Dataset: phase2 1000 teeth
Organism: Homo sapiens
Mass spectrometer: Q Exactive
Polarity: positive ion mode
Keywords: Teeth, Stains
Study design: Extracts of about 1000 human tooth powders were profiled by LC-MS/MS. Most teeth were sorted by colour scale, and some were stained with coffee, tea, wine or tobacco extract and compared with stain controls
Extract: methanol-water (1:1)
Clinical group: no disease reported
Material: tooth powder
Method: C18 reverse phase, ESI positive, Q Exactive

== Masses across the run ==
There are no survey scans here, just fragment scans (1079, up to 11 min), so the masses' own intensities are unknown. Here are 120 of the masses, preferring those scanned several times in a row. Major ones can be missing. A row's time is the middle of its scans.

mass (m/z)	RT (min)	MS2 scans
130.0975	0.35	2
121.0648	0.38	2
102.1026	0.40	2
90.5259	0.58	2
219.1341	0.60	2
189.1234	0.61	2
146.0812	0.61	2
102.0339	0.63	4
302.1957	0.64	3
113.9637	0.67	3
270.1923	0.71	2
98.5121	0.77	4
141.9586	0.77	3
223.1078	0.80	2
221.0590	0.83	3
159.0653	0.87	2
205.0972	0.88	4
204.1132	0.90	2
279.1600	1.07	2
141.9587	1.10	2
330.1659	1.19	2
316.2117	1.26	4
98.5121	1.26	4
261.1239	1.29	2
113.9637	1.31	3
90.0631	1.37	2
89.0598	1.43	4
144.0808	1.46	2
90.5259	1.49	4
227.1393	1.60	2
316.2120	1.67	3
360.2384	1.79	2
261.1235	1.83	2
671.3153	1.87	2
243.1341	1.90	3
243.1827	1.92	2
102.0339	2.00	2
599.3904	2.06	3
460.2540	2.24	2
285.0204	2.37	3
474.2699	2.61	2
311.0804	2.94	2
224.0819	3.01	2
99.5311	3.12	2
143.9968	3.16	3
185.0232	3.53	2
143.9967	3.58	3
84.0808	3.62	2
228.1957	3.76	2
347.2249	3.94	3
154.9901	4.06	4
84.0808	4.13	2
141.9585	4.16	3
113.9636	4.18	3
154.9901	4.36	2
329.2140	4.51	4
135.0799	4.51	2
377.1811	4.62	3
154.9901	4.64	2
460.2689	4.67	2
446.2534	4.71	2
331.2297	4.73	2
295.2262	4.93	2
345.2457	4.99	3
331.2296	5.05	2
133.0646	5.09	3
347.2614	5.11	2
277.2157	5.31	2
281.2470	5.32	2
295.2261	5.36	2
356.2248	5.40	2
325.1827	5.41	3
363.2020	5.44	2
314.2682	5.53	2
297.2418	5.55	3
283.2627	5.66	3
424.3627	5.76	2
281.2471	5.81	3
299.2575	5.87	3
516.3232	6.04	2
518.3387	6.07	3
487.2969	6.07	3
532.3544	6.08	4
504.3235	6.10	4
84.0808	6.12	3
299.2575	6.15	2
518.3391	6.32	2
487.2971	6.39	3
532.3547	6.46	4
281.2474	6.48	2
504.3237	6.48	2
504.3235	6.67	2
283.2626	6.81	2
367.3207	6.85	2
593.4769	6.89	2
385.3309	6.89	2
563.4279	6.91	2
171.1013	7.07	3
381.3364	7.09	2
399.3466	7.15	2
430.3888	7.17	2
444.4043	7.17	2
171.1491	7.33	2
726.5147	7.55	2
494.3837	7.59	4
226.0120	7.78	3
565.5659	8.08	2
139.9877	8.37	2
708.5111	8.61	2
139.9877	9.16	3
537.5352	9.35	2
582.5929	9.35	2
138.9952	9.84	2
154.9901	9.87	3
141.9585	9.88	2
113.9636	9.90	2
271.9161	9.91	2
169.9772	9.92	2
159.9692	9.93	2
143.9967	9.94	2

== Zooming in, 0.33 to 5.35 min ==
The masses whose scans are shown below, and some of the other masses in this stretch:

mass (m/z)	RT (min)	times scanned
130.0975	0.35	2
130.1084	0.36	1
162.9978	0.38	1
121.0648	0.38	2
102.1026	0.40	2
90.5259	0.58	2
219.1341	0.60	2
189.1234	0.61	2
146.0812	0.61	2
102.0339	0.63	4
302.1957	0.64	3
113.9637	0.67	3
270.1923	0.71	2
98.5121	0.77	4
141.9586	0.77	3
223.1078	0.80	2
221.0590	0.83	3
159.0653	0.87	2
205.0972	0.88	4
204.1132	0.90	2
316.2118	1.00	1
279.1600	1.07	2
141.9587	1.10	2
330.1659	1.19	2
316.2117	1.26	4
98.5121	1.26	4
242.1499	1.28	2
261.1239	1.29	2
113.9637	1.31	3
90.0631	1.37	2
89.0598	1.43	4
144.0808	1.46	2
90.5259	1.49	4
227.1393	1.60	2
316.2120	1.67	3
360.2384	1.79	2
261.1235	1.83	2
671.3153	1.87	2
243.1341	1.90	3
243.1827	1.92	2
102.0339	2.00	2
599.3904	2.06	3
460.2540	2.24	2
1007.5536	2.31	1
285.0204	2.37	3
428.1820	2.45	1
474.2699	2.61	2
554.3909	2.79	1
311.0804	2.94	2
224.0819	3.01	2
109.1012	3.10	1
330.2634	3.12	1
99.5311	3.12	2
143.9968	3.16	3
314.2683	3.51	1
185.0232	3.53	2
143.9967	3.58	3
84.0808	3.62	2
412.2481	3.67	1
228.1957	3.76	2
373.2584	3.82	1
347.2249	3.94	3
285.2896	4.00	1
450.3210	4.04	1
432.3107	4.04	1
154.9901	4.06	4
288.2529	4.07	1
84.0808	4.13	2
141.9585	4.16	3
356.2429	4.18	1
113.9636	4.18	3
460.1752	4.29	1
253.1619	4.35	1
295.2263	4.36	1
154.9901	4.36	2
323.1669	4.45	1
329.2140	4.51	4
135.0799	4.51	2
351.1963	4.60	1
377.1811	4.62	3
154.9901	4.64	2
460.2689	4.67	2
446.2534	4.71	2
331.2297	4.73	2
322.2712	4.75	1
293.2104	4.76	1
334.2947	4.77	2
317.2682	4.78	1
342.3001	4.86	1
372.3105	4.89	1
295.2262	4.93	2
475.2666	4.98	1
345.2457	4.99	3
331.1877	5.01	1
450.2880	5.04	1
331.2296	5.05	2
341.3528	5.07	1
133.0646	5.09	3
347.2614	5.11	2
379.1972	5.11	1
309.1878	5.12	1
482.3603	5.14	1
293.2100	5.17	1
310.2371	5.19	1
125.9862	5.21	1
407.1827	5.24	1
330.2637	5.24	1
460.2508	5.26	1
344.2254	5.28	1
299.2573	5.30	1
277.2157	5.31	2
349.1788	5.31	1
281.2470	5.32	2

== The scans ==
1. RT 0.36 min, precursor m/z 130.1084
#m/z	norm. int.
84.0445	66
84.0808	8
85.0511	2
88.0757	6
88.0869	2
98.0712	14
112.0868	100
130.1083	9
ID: Ion C4H12N5+, likely [M+H]+ of C4H11N5; structure open.

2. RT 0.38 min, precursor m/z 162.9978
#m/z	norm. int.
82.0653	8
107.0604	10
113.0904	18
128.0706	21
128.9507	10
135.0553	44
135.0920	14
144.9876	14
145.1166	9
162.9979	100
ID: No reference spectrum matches. Formula: undetermined. Neutral losses: H2O to 144.9876.

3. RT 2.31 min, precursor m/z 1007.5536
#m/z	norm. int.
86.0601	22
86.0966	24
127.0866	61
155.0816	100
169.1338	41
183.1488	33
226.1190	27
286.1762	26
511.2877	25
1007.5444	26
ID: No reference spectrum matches. Formula: undetermined. Small ions: 169.1338 C9H17N2O+, 155.0816 C7H11N2O2+, 127.0866 C6H11N2O+, 86.0966 C5H12N+, 86.0601 C4H8NO+. Commonly read as 86.0966 (leucine or isoleucine immonium), though other structures fit.

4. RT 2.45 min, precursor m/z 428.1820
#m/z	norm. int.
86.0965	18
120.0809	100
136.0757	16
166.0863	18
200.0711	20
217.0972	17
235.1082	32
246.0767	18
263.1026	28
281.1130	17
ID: [M+H]+ of C22H25N3O6; a weak lead is Phe-Asp-Phe, NC(Cc1ccccc1)C(=O)NC(CC(=O)O)C(=O)NC(Cc1ccccc1)C(=O)O or something close to it. Estimated probability 0.64.
Peak formulas, by exact mass: 281.1130: C13H17N2O5+ | 263.1026: C13H15N2O4+ | 246.0767: C13H12NO4+ | 235.1082: C12H15N2O3+ | 217.0972: C12H13N2O2+ | 200.0711: C12H10NO2+ | 166.0863: C9H12NO2+ | 136.0757: C8H10NO+ | 120.0809: C8H10N+ | 86.0965: C5H12N+

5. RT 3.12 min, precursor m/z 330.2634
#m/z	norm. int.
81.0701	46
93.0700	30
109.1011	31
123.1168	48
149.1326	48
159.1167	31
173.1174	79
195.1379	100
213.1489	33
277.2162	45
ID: Composition C18H36NO4+; not identified further. Estimated probability 1.00.
Peak formulas, by exact mass: 277.2162: C18H29O2+ | 213.1489: C12H21O3+ | 173.1174: C9H17O3+ | 159.1167: C12H15+ | 149.1326: C11H17+ | 123.1168: C9H15+ | 109.1011: C8H13+ | 93.0700: C7H9+ | 81.0701: C6H9+

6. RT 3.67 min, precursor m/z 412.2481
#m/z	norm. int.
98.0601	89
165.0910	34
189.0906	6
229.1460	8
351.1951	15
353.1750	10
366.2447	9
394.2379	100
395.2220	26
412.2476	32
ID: Composition C25H34NO4+; not identified further. Estimated probability 0.99.
Peak formulas, by exact mass: 412.2476: C25H34NO4+ precursor | 395.2220: C25H31O4+ | 394.2379: C25H32NO3+ | 353.1750: C22H25O4+ | 351.1951: C23H27O3+ | 189.0906: C12H13O2+ | 165.0910: C10H13O2+ | 98.0601: C5H8NO+

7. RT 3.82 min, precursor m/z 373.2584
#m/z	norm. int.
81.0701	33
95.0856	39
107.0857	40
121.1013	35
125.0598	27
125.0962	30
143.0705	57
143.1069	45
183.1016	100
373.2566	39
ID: Ion C20H37O6+, likely [M+H]+ of C20H36O6; structure open. Estimated probability 0.87.
Peak formulas, by exact mass: 373.2566: C20H37O6+ precursor | 183.1016: C10H15O3+ | 143.1069: C8H15O2+ | 143.0705: C7H11O3+ | 125.0962: C8H13O+ | 125.0598: C7H9O2+ | 121.1013: C9H13+ | 107.0857: C8H11+ | 95.0856: C7H11+ | 81.0701: C6H9+
Chance of each structure for C20H36O6 [M+H]+: 0.08 CCC1OC(=O)C(C)C(O)C(C)C(O)C(C)CC(C)C(=O)CC(O)C1C | 0.04 CCC1CC(O)C(C)C(=O)C(C)CC(C)C(O)C(C)C(O)C(C)C(=O)O1 | 0.03 CCC1OC(=O)C(C)C(O)C(C)C(O)CCC(C)C(=O)C(C)C(O)C1C | 0.85 not listed

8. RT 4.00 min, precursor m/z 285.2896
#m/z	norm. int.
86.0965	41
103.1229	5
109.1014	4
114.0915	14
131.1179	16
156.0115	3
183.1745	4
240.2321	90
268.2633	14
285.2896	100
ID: Ion C17H37N2O+, likely [M+H]+ of C17H36N2O; structure open. Estimated probability 0.87.
Peak formulas, by exact mass: 285.2896: C17H37N2O+ precursor | 268.2633: C17H34NO+ | 240.2321: C15H30NO+ | 183.1745: C12H23O+ | 131.1179: C6H15N2O+ | 114.0915: C6H12NO+ | 109.1014: C8H13+ | 103.1229: C5H15N2+ | 86.0965: C5H12N+

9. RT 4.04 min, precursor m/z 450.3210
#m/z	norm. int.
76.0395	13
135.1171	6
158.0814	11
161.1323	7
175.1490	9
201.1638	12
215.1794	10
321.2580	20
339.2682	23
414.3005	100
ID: Putatively Glycoursodeoxycholic acid (C26H43NO5, [M+H]+): CC(CCC(=O)NCC(=O)O)C1CCC2C3C(O)CC4CC(O)CCC4(C)C3CCC12C The spectrum does not separate it from glycodeoxycholic acid (CC(CCC(=O)NCC(=O)O)C1CCC2C3CCC4CC(O)CCC4(C)C3CC(O)C12C). Class: Lipids and lipid-like molecules > Steroids and steroid derivatives.
Peak formulas, by exact mass: 414.3005: C26H40NO3+ | 339.2682: C24H35O+ | 321.2580: C24H33+ | 215.1794: C16H23+ | 201.1638: C15H21+ | 175.1490: C13H19+ | 161.1323: C12H17+ | 158.0814: C7H12NO3+ | 135.1171: C10H15+ | 76.0395: C2H6NO2+

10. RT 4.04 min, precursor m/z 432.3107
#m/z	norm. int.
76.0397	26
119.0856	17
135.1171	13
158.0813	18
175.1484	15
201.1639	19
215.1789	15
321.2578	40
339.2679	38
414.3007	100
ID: Elutes with scan 9, and together they fit one molecule, C26H43NO5, as [M+H]+ there and [M+H-H2O]+ here. [M+H-H2O]+, C26H43NO5, CC(CCC(=O)NCC(=O)O)C1CCC2C3C(O)CC4CC(O)CCC4(C)C3CCC12C, Glycoursodeoxycholic acid [level 2]. Compound class: Steroids and steroid derivatives.
Peak formulas, by exact mass: 414.3007: C26H40NO3+ | 339.2679: C24H35O+ | 321.2578: C24H33+ | 215.1789: C16H23+ | 201.1639: C15H21+ | 175.1484: C13H19+ | 158.0813: C7H12NO3+ (*C(C)CCC(=O)NCC(=O)O) | 135.1171: C10H15+ | 119.0856: C9H11+ | 76.0397: C2H6NO2+

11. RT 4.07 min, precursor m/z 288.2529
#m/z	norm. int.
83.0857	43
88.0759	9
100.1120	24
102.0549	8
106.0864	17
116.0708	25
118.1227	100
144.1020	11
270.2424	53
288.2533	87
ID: Ion C16H34NO3+, likely [M+H]+ of C16H33NO3; structure open. Estimated probability 0.75.
Peak formulas, by exact mass: 288.2533: C16H34NO3+ precursor | 270.2424: C16H32NO2+ | 144.1020: C7H14NO2+ | 118.1227: C6H16NO+ | 116.0708: C5H10NO2+ | 106.0864: C4H12NO2+ | 102.0549: C4H8NO2+ | 100.1120: C6H14N+ | 88.0759: C4H10NO+ | 83.0857: C6H11+

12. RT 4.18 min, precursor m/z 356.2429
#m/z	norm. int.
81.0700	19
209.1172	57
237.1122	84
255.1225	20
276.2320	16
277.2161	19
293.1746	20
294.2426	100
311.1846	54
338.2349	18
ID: Tentative composition C19H34NO5+. Estimated probability 0.82.
Peak formulas, by exact mass: 311.1846: C17H27O5+ | 294.2426: C18H32NO2+ | 293.1746: C17H25O4+ | 277.2161: C18H29O2+ | 276.2320: C18H30NO+ | 255.1225: C13H19O5+ | 209.1172: C12H17O3+ | 81.0700: C6H9+
Chance of each structure: 0.08 Dodecyl gallate, CCCCCCCCCCCCOC(=O)c1cc(O)c(O)c(O)c1 as [M+NH4]+ | 0.04 CCCCCC(O)C=CC=C(CCCCCCCC(=O)OC)[N+](=O)[O-] as [M+H]+ | 0.88 not listed

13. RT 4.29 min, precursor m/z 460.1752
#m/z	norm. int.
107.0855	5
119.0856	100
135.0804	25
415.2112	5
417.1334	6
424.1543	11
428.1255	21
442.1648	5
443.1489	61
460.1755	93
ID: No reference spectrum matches. Candidate ion formulas, none certain: C27H26NO6+, score 0.73; C19H30N3O8S+, score 0.11. Assuming C27H26NO6+: peaks explained: 443.1489 C27H23O6+, 442.1648 C27H24NO5+, 424.1543 C27H22NO4+, 417.1334 C25H21O6+, 135.0804 C9H11O+, 119.0856 C9H11+, 107.0855 C8H11+. Neutral losses: NH3 to 443.1489, 2 H2O to 424.1543.

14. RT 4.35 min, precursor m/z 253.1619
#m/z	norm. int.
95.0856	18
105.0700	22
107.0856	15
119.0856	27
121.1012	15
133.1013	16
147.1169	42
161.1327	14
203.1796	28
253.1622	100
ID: Tentative composition C15H25OS+. Estimated probability 0.58.
Peak formulas, by exact mass: 253.1622: C15H25OS+ precursor | 203.1796: C15H23+ | 161.1327: C12H17+ | 147.1169: C11H15+ | 133.1013: C10H13+ | 121.1012: C9H13+ | 119.0856: C9H11+ | 107.0856: C8H11+ | 105.0700: C8H9+ | 95.0856: C7H11+

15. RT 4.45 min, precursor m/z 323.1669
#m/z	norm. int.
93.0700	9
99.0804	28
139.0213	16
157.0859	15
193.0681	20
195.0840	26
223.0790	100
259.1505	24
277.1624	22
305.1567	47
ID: Tentative composition C18H27O3S+. Estimated probability 0.85.
Peak formulas, by exact mass: 305.1567: C18H25O2S+ | 277.1624: C17H25OS+ | 259.1505: C17H23S+ | 223.0790: C12H15O2S+ | 195.0840: C11H15OS+ | 193.0681: C11H13OS+ | 157.0859: C8H13O3+ | 139.0213: C7H7OS+ | 99.0804: C6H11O+ | 93.0700: C7H9+

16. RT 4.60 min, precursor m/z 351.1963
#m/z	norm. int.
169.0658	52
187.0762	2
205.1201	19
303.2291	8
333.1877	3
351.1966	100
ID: Tentative composition C18H32NaO3S+. This ion alone may not settle the call. Estimated probability 0.74.
Peak formulas, by exact mass: 351.1966: C18H32NaO3S+ precursor | 303.2291: C18H32NaO2+ | 205.1201: C11H18NaO2+

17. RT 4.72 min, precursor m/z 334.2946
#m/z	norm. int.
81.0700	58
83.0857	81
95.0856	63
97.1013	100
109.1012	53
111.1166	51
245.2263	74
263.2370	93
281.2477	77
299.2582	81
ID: Likely 9,10-Dihydroxystearic acid, CCCCCCCCC(O)C(O)CCCCCCCC(=O)O or a close isomer (C18H36O4, [M+NH4]+). Estimated probability 0.88. Class: Fatty Acyls.
Peak formulas, by exact mass: 299.2582: C18H35O3+ | 281.2477: C18H33O2+ | 263.2370: C18H31O+ | 245.2263: C18H29+ | 111.1166: C8H15+ | 109.1012: C8H13+ | 97.1013: C7H13+ | 95.0856: C7H11+ | 83.0857: C6H11+ | 81.0700: C6H9+
Chance of each structure for C18H36O4 [M+NH4]+: 0.47 9,10-Dihydroxystearic acid, CCCCCCCCC(O)C(O)CCCCCCCC(=O)O | 0.05 9,18-dihydroxyoctadecanoic acid, O=C(O)CCCCCCCC(O)CCCCCCCCCO | 0.04 10,11-dihydroxy stearic acid, CCCCCCCC(O)C(O)CCCCCCCCC(=O)O | 0.04 10,18-dihydroxyoctadecanoic acid, O=C(O)CCCCCCCCC(O)CCCCCCCCO | 0.03 8,10-dihydroxyoctadecanoic acid, CCCCCCCCC(O)CC(O)CCCCCCC(=O)O | 0.37 not listed

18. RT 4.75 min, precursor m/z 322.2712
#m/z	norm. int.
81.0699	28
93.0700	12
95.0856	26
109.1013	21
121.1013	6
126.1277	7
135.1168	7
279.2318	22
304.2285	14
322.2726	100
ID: Ion C18H37NNaO2+, likely [M+Na]+ of C18H37NO2; structure open. This ion alone may not settle the call. Estimated probability 0.92.
Peak formulas, by exact mass: 322.2726: C18H37NNaO2+ precursor | 135.1168: C10H15+ | 126.1277: C8H16N+ | 121.1013: C9H13+ | 109.1013: C8H13+ | 95.0856: C7H11+ | 93.0700: C7H9+ | 81.0699: C6H9+

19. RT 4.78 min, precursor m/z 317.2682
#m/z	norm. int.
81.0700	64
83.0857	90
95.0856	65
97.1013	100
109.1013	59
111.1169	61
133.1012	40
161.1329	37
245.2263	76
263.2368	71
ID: Comes out with scan 17, and together they fit one molecule, C18H36O4, as [M+NH4]+ there and [M+H]+ here. Without that clue: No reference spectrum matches. Formula: undetermined. Neutral losses: 3 H2O to 263.2368. Small ions: 111.1169 C8H15+, 109.1013 C8H13+, 97.1013 C7H13+, 95.0856 C7H11+, 83.0857 C6H11+, 81.0700 C6H9+.

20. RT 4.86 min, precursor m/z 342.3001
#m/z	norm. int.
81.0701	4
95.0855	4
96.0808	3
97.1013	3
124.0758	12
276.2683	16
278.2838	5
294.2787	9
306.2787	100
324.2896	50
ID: A weak lead: Cer 20:1;O2, C20H39NO3, [M+H]+. Estimated probability 0.58.
Peak formulas, by exact mass: 324.2896: C20H38NO2+ | 306.2787: C20H36NO+ | 294.2787: C19H36NO+ | 278.2838: C19H36N+ | 276.2683: C19H34N+ | 124.0758: C7H10NO+ | 95.0855: C7H11+ | 81.0701: C6H9+

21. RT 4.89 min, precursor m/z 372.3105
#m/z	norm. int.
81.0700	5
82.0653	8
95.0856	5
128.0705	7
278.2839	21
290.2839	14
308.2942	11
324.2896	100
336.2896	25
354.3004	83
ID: Composition C21H42NO4+; not identified further. Estimated probability 1.00.
Peak formulas, by exact mass: 354.3004: C21H40NO3+ | 336.2896: C21H38NO2+ | 324.2896: C20H38NO2+ | 308.2942: C20H38NO+ | 290.2839: C20H36N+ | 278.2839: C19H36N+ | 128.0705: C6H10NO2+ | 95.0856: C7H11+ | 82.0653: C5H8N+ | 81.0700: C6H9+

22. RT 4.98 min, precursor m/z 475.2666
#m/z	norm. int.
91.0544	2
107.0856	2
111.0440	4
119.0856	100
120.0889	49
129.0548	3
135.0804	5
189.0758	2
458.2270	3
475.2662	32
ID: Ion C25H40NaO7+, likely [M+Na]+ of C25H40O7; structure open. This ion alone may not settle the call. Estimated probability 0.78.
Peak formulas, by exact mass: 475.2662: C25H40NaO7+ precursor | 135.0804: C9H11O+ | 119.0856: C9H11+

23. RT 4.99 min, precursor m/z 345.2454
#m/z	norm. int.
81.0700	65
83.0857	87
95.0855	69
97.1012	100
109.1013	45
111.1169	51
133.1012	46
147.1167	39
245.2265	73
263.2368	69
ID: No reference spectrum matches. Candidate ion formulas, none certain: C19H37O3S+, score 0.69. Assuming C19H37O3S+: peaks explained: 263.2368 C18H31O+, 245.2265 C18H29+, 147.1167 C11H15+, 133.1012 C10H13+, 111.1169 C8H15+, 109.1013 C8H13+, 97.1012 C7H13+, 95.0855 C7H11+, 83.0857 C6H11+, 81.0700 C6H9+.

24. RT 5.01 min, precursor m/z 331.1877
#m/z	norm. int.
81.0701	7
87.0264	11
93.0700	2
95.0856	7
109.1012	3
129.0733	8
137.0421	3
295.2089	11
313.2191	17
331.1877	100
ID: Tentative composition C18H28NaO4+.

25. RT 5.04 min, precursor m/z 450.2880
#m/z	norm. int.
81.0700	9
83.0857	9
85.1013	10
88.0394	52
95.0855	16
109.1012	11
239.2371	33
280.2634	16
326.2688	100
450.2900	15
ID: Ion C22H44NO6S+, likely [M+H]+ of C22H43NO6S; structure open. Estimated probability 0.71. Class: Carboxylic acids and derivatives.
Peak formulas, by exact mass: 450.2900: C22H44NO6S+ precursor | 326.2688: C19H36NO3+ | 280.2634: C18H34NO+ | 239.2371: C16H31O+ | 109.1012: C8H13+ | 95.0855: C7H11+ | 88.0394: C3H6NO2+ | 85.1013: C6H13+ | 83.0857: C6H11+ | 81.0700: C6H9+

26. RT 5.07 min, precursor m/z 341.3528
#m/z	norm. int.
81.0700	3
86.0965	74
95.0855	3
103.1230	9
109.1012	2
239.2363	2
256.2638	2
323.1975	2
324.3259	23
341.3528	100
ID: Ion C21H45N2O+, likely [M+H]+ of C21H44N2O; structure open. Estimated probability 0.98. Class: Fatty Acyls.
Peak formulas, by exact mass: 341.3528: C21H45N2O+ precursor | 324.3259: C21H42NO+ | 103.1230: C5H15N2+ | 95.0855: C7H11+ | 86.0965: C5H12N+
Chance of each structure for C21H44N2O [M+H]+: 0.11 N-(5-aminopentyl)hexadecanamide, CCCCCCCCCCCCCCCC(=O)NCCCCCN (in silico) | 0.89 not listed

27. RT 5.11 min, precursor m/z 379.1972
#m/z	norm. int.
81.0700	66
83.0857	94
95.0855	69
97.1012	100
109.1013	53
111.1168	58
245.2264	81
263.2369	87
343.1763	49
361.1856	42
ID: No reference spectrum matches. Formula: undetermined. Neutral losses: 2 H2O to 343.1763. Small ions: 111.1168 C8H15+, 109.1013 C8H13+, 97.1012 C7H13+, 95.0855 C7H11+, 83.0857 C6H11+, 81.0700 C6H9+.

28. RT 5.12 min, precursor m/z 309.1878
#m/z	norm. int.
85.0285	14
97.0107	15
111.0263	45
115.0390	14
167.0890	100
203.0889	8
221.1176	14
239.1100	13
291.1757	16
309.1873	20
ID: Tentative composition C18H29O2S+. Estimated probability 0.69.
Peak formulas, by exact mass: 309.1873: C18H29O2S+ precursor | 239.1100: C13H19O2S+ | 167.0890: C10H15S+ | 111.0263: C6H7S+ | 97.0107: C5H5S+ | 85.0285: C4H5O2+

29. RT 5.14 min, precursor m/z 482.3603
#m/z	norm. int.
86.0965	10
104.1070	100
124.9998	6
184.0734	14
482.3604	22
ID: Probably LPC O-16:0, C24H52NO6P, as [M+H]+. Estimated probability 0.84.
Peak formulas, by exact mass: 482.3604: C24H53NO6P+ precursor | 184.0734: C5H15NO4P+ | 124.9998: C2H6O4P+ | 104.1070: C5H14NO+ | 86.0965: C5H12N+

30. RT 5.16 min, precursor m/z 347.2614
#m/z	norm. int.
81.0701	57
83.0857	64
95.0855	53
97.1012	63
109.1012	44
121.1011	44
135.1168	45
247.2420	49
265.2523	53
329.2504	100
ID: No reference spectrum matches. Candidate ion formulas, none certain: C19H39O3S+, score 0.62. The first would be C19H38O3S as [M+H]+. Assuming C19H39O3S+: fragments: 329.2504 C19H37O2S+, 265.2523 C18H33O+, 247.2420 C18H31+, 135.1168 C10H15+, 121.1011 C9H13+, 109.1012 C8H13+, 97.1012 C7H13+, 95.0855 C7H11+, 83.0857 C6H11+, 81.0701 C6H9+. Neutral losses: H2O to 329.2504.

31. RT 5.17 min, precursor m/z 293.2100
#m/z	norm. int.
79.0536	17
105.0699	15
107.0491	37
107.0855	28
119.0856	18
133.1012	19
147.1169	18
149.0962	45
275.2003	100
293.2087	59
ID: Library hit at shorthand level: FA 18:2;O3 | C18H32O5 | [M+H-2H2O]+. Class: fatty acid.
Peak formulas, by exact mass: 293.2087: C18H29O3+ precursor | 275.2003: C18H27O2+ | 149.0962: C10H13O+ | 147.1169: C11H15+ | 133.1012: C10H13+ | 119.0856: C9H11+ | 107.0855: C8H11+ | 107.0491: C7H7O+ | 105.0699: C8H9+ | 79.0536: C6H7+

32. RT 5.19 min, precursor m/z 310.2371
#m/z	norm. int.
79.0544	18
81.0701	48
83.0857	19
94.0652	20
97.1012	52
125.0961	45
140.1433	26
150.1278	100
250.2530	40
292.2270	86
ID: Composition C18H32NO3+; not identified further. Estimated probability 1.00.
Peak formulas, by exact mass: 292.2270: C18H30NO2+ | 150.1278: C10H16N+ | 140.1433: C9H18N+ | 125.0961: C8H13O+ | 97.1012: C7H13+ | 94.0652: C6H8N+ | 83.0857: C6H11+ | 81.0701: C6H9+ | 79.0544: C6H7+

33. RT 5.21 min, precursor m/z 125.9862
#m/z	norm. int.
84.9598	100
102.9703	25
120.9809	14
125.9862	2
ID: Likely calcium adduct ion: CaC3H4NO2+. Estimated probability 0.65.

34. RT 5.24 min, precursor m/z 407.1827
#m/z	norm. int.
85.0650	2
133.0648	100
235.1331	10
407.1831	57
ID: Tentative composition C23H28NaO5+. Estimated probability 0.76. Class: Benzene and substituted derivatives.
Peak formulas, by exact mass: 407.1831: C23H28NaO5+ precursor | 235.1331: C14H19O3+ | 133.0648: C9H9O+

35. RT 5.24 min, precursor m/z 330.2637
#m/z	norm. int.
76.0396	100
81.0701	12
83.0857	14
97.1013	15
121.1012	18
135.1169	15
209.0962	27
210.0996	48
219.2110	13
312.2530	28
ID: [M+H]+ of C18H35NO4; a weak lead is 3-hydroxyhexadecanoyl glycine, CCCCCCCCCCCCCC(O)CC(=O)NCC(=O)O or something close to it. Estimated probability 0.59. Class: Carboxylic acids and derivatives.
Peak formulas, by exact mass: 312.2530: C18H34NO3+ | 219.2110: C16H27+ | 135.1169: C10H15+ | 121.1012: C9H13+ | 97.1013: C7H13+ | 83.0857: C6H11+ | 81.0701: C6H9+ | 76.0396: C2H6NO2+

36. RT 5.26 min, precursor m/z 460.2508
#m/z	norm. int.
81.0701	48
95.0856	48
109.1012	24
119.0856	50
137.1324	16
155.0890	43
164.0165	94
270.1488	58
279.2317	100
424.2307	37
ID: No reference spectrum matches. Candidate ion formulas, none certain: C26H38NO4S+, score 0.89. The first would be C26H37NO4S as [M+H]+. Assuming C26H38NO4S+: fragments: 424.2307 C26H34NO2S+, 279.2317 C18H31O2+, 270.1488 C17H20NO2+, 164.0165 C8H6NOS+, 155.0890 C9H15S+, 137.1324 C10H17+, 119.0856 C9H11+, 109.1012 C8H13+, 95.0856 C7H11+, 81.0701 C6H9+. Neutral losses: 2 H2O to 424.2307.

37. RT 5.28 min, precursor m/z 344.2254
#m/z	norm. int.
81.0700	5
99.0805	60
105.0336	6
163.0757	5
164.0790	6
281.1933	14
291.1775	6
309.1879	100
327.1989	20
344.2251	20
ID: Tentative composition C18H34NO3S+. Estimated probability 0.86.
Peak formulas, by exact mass: 344.2251: C18H34NO3S+ precursor | 327.1989: C18H31O3S+ | 309.1879: C18H29O2S+ | 291.1775: C18H27OS+ | 281.1933: C17H29OS+ | 163.0757: C10H11O2+ | 105.0336: C7H5O+ | 99.0805: C6H11O+ | 81.0700: C6H9+

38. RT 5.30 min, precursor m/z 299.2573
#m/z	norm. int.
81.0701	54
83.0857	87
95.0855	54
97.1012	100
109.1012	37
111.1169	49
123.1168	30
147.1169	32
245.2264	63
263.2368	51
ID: Ion C18H35O3+, likely [M+H]+ of C18H34O3; structure open. Estimated probability 0.80.
Peak formulas, by exact mass: 263.2368: C18H31O+ | 245.2264: C18H29+ | 147.1169: C11H15+ | 123.1168: C9H15+ | 111.1169: C8H15+ | 109.1012: C8H13+ | 97.1012: C7H13+ | 95.0855: C7H11+ | 83.0857: C6H11+ | 81.0701: C6H9+
Chance of each structure for C18H34O3 [M+H]+: 0.31 FA 18:1+1O, CCCCCCCCC1OC1CCCCCCCC(=O)O | 0.05 10-Oxooctadecanoic acid, CCCCCCCCC(=O)CCCCCCCCC(=O)O | 0.04 12-Oxooctadecanoic acid, CCCCCCC(=O)CCCCCCCCCCC(=O)O | 0.60 not listed

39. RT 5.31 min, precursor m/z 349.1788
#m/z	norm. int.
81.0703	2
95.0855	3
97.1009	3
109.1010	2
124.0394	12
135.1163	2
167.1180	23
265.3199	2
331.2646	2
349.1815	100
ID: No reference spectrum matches. Candidate ion formulas, none certain: C15H29N2O5S+, score 0.55. The first would be C15H28N2O5S as [M+H]+. Assuming C15H29N2O5S+: assigned product ions: 167.1180 C9H15N2O+, 135.1163 C10H15+, 124.0394 C6H6NO2+, 109.1010 C8H13+, 97.1009 C7H13+, 95.0855 C7H11+, 81.0703 C6H9+.

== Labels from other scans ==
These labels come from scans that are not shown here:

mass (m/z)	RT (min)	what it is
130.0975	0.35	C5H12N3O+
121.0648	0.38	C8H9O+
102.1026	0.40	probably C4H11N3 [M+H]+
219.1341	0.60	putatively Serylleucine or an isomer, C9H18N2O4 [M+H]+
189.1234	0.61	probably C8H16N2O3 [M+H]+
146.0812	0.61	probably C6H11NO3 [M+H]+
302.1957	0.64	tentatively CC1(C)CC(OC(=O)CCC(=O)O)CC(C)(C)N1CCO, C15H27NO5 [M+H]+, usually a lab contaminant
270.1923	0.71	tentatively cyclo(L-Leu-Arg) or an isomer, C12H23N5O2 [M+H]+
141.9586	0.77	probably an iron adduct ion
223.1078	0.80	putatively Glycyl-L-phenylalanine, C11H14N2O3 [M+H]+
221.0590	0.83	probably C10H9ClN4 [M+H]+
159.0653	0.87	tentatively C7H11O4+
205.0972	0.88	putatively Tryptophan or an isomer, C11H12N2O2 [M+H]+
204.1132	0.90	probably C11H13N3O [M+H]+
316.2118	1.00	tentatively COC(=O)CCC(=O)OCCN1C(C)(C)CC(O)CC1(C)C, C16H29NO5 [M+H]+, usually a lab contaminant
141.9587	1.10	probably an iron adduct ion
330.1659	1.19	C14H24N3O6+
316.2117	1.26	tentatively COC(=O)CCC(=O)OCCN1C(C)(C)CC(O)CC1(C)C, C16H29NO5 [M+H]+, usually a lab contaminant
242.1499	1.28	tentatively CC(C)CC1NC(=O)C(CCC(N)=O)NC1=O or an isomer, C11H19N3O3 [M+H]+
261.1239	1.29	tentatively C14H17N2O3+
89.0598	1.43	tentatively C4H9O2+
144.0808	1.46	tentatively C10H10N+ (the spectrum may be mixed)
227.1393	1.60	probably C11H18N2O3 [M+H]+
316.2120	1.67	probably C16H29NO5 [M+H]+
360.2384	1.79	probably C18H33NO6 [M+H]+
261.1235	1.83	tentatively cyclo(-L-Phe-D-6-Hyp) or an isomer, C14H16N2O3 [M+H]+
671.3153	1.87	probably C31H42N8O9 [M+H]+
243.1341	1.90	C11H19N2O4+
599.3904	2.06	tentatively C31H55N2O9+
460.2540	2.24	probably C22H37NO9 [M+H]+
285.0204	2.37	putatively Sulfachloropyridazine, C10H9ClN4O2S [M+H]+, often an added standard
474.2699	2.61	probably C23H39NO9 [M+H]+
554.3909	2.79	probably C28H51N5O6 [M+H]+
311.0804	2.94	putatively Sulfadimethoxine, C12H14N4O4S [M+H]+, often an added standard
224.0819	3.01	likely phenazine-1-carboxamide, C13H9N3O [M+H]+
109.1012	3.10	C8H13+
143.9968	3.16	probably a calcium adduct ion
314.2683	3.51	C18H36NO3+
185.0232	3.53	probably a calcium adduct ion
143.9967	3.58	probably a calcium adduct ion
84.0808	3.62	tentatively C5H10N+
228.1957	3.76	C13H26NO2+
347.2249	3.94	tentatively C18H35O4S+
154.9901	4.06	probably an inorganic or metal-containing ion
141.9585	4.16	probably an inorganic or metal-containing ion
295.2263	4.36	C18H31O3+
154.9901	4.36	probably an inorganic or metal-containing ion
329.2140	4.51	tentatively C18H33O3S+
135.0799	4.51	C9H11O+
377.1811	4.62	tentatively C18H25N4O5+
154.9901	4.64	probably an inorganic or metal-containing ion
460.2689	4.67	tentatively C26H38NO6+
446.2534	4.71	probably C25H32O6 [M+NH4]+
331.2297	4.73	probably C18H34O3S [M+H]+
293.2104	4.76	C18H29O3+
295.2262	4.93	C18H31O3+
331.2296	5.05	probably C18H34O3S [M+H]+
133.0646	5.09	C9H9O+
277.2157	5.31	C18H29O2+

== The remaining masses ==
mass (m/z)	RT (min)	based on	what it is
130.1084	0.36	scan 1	probably C4H11N5 [M+H]+
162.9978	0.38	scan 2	unknown
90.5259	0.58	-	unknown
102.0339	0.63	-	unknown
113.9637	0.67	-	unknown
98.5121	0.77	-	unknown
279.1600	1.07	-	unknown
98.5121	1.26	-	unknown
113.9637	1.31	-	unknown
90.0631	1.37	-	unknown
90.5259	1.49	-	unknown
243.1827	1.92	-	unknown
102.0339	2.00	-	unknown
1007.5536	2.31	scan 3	unknown
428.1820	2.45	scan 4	tentatively Phe-Asp-Phe or an isomer, C22H25N3O6 [M+H]+
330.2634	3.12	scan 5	C18H36NO4+
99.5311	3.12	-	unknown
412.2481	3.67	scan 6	C25H34NO4+
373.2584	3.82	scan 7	probably C20H36O6 [M+H]+
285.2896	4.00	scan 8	probably C17H36N2O [M+H]+
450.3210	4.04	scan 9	putatively Glycoursodeoxycholic acid or an isomer, C26H43NO5 [M+H]+
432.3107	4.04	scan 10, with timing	probably [M+H-H2O]+ of the molecule that gives 450.3210 (putatively Glycoursodeoxycholic acid or an isomer)
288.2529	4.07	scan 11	probably C16H33NO3 [M+H]+
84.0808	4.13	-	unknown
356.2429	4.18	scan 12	tentatively C19H34NO5+
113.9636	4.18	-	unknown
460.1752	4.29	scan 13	unknown
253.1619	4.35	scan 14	tentatively C15H25OS+
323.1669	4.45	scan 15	tentatively C18H27O3S+
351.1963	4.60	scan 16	tentatively C18H32NaO3S+
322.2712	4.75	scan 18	probably C18H37NO2 [M+Na]+
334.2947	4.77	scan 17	likely 9,10-Dihydroxystearic acid or an isomer, C18H36O4 [M+NH4]+
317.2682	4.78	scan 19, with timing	probably [M+H]+ of the molecule that gives 334.2947 (likely 9,10-Dihydroxystearic acid or an isomer)
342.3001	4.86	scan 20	tentatively Cer 20:1;O2, C20H39NO3 [M+H]+
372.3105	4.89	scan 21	C21H42NO4+
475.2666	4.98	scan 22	probably C25H40O7 [M+Na]+
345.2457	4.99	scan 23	unknown
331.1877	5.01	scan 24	tentatively C18H28NaO4+
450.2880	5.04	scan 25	probably C22H43NO6S [M+H]+
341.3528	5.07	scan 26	probably C21H44N2O [M+H]+
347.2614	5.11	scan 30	unknown
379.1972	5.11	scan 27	unknown
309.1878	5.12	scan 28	tentatively C18H29O2S+
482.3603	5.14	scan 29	likely LPC O-16:0, C24H52NO6P [M+H]+
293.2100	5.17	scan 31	putatively FA 18:2;O3, C18H32O5 [M+H-2H2O]+
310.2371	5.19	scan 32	C18H32NO3+
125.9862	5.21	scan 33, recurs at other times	probably a calcium adduct ion (perhaps background, or a peak's tail)
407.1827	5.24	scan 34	tentatively C23H28NaO5+
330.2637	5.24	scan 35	tentatively 3-hydroxyhexadecanoyl glycine or an isomer, C18H35NO4 [M+H]+
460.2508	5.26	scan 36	unknown
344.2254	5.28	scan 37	tentatively C18H34NO3S+
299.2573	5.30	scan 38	probably C18H34O3 [M+H]+
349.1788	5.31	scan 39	unknown
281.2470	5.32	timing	probably [M+H-H2O]+ of the molecule that gives 299.2573 (C18H34O3)

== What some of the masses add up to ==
- At 4.04 min, 2 masses probably come from one molecule, putatively Glycoursodeoxycholic acid or an isomer (C26H43NO5): 450.3210 [M+H]+ and 432.3107 [M+H-H2O]+.
- At 4.77 min, 2 masses probably come from one molecule, likely 9,10-Dihydroxystearic acid or an isomer (C18H36O4): 334.2947 [M+NH4]+ and 317.2682 [M+H]+.
- At 5.30 min, 2 masses probably come from one molecule, C18H34O3: 299.2573 [M+H]+ and 281.2470 [M+H-H2O]+.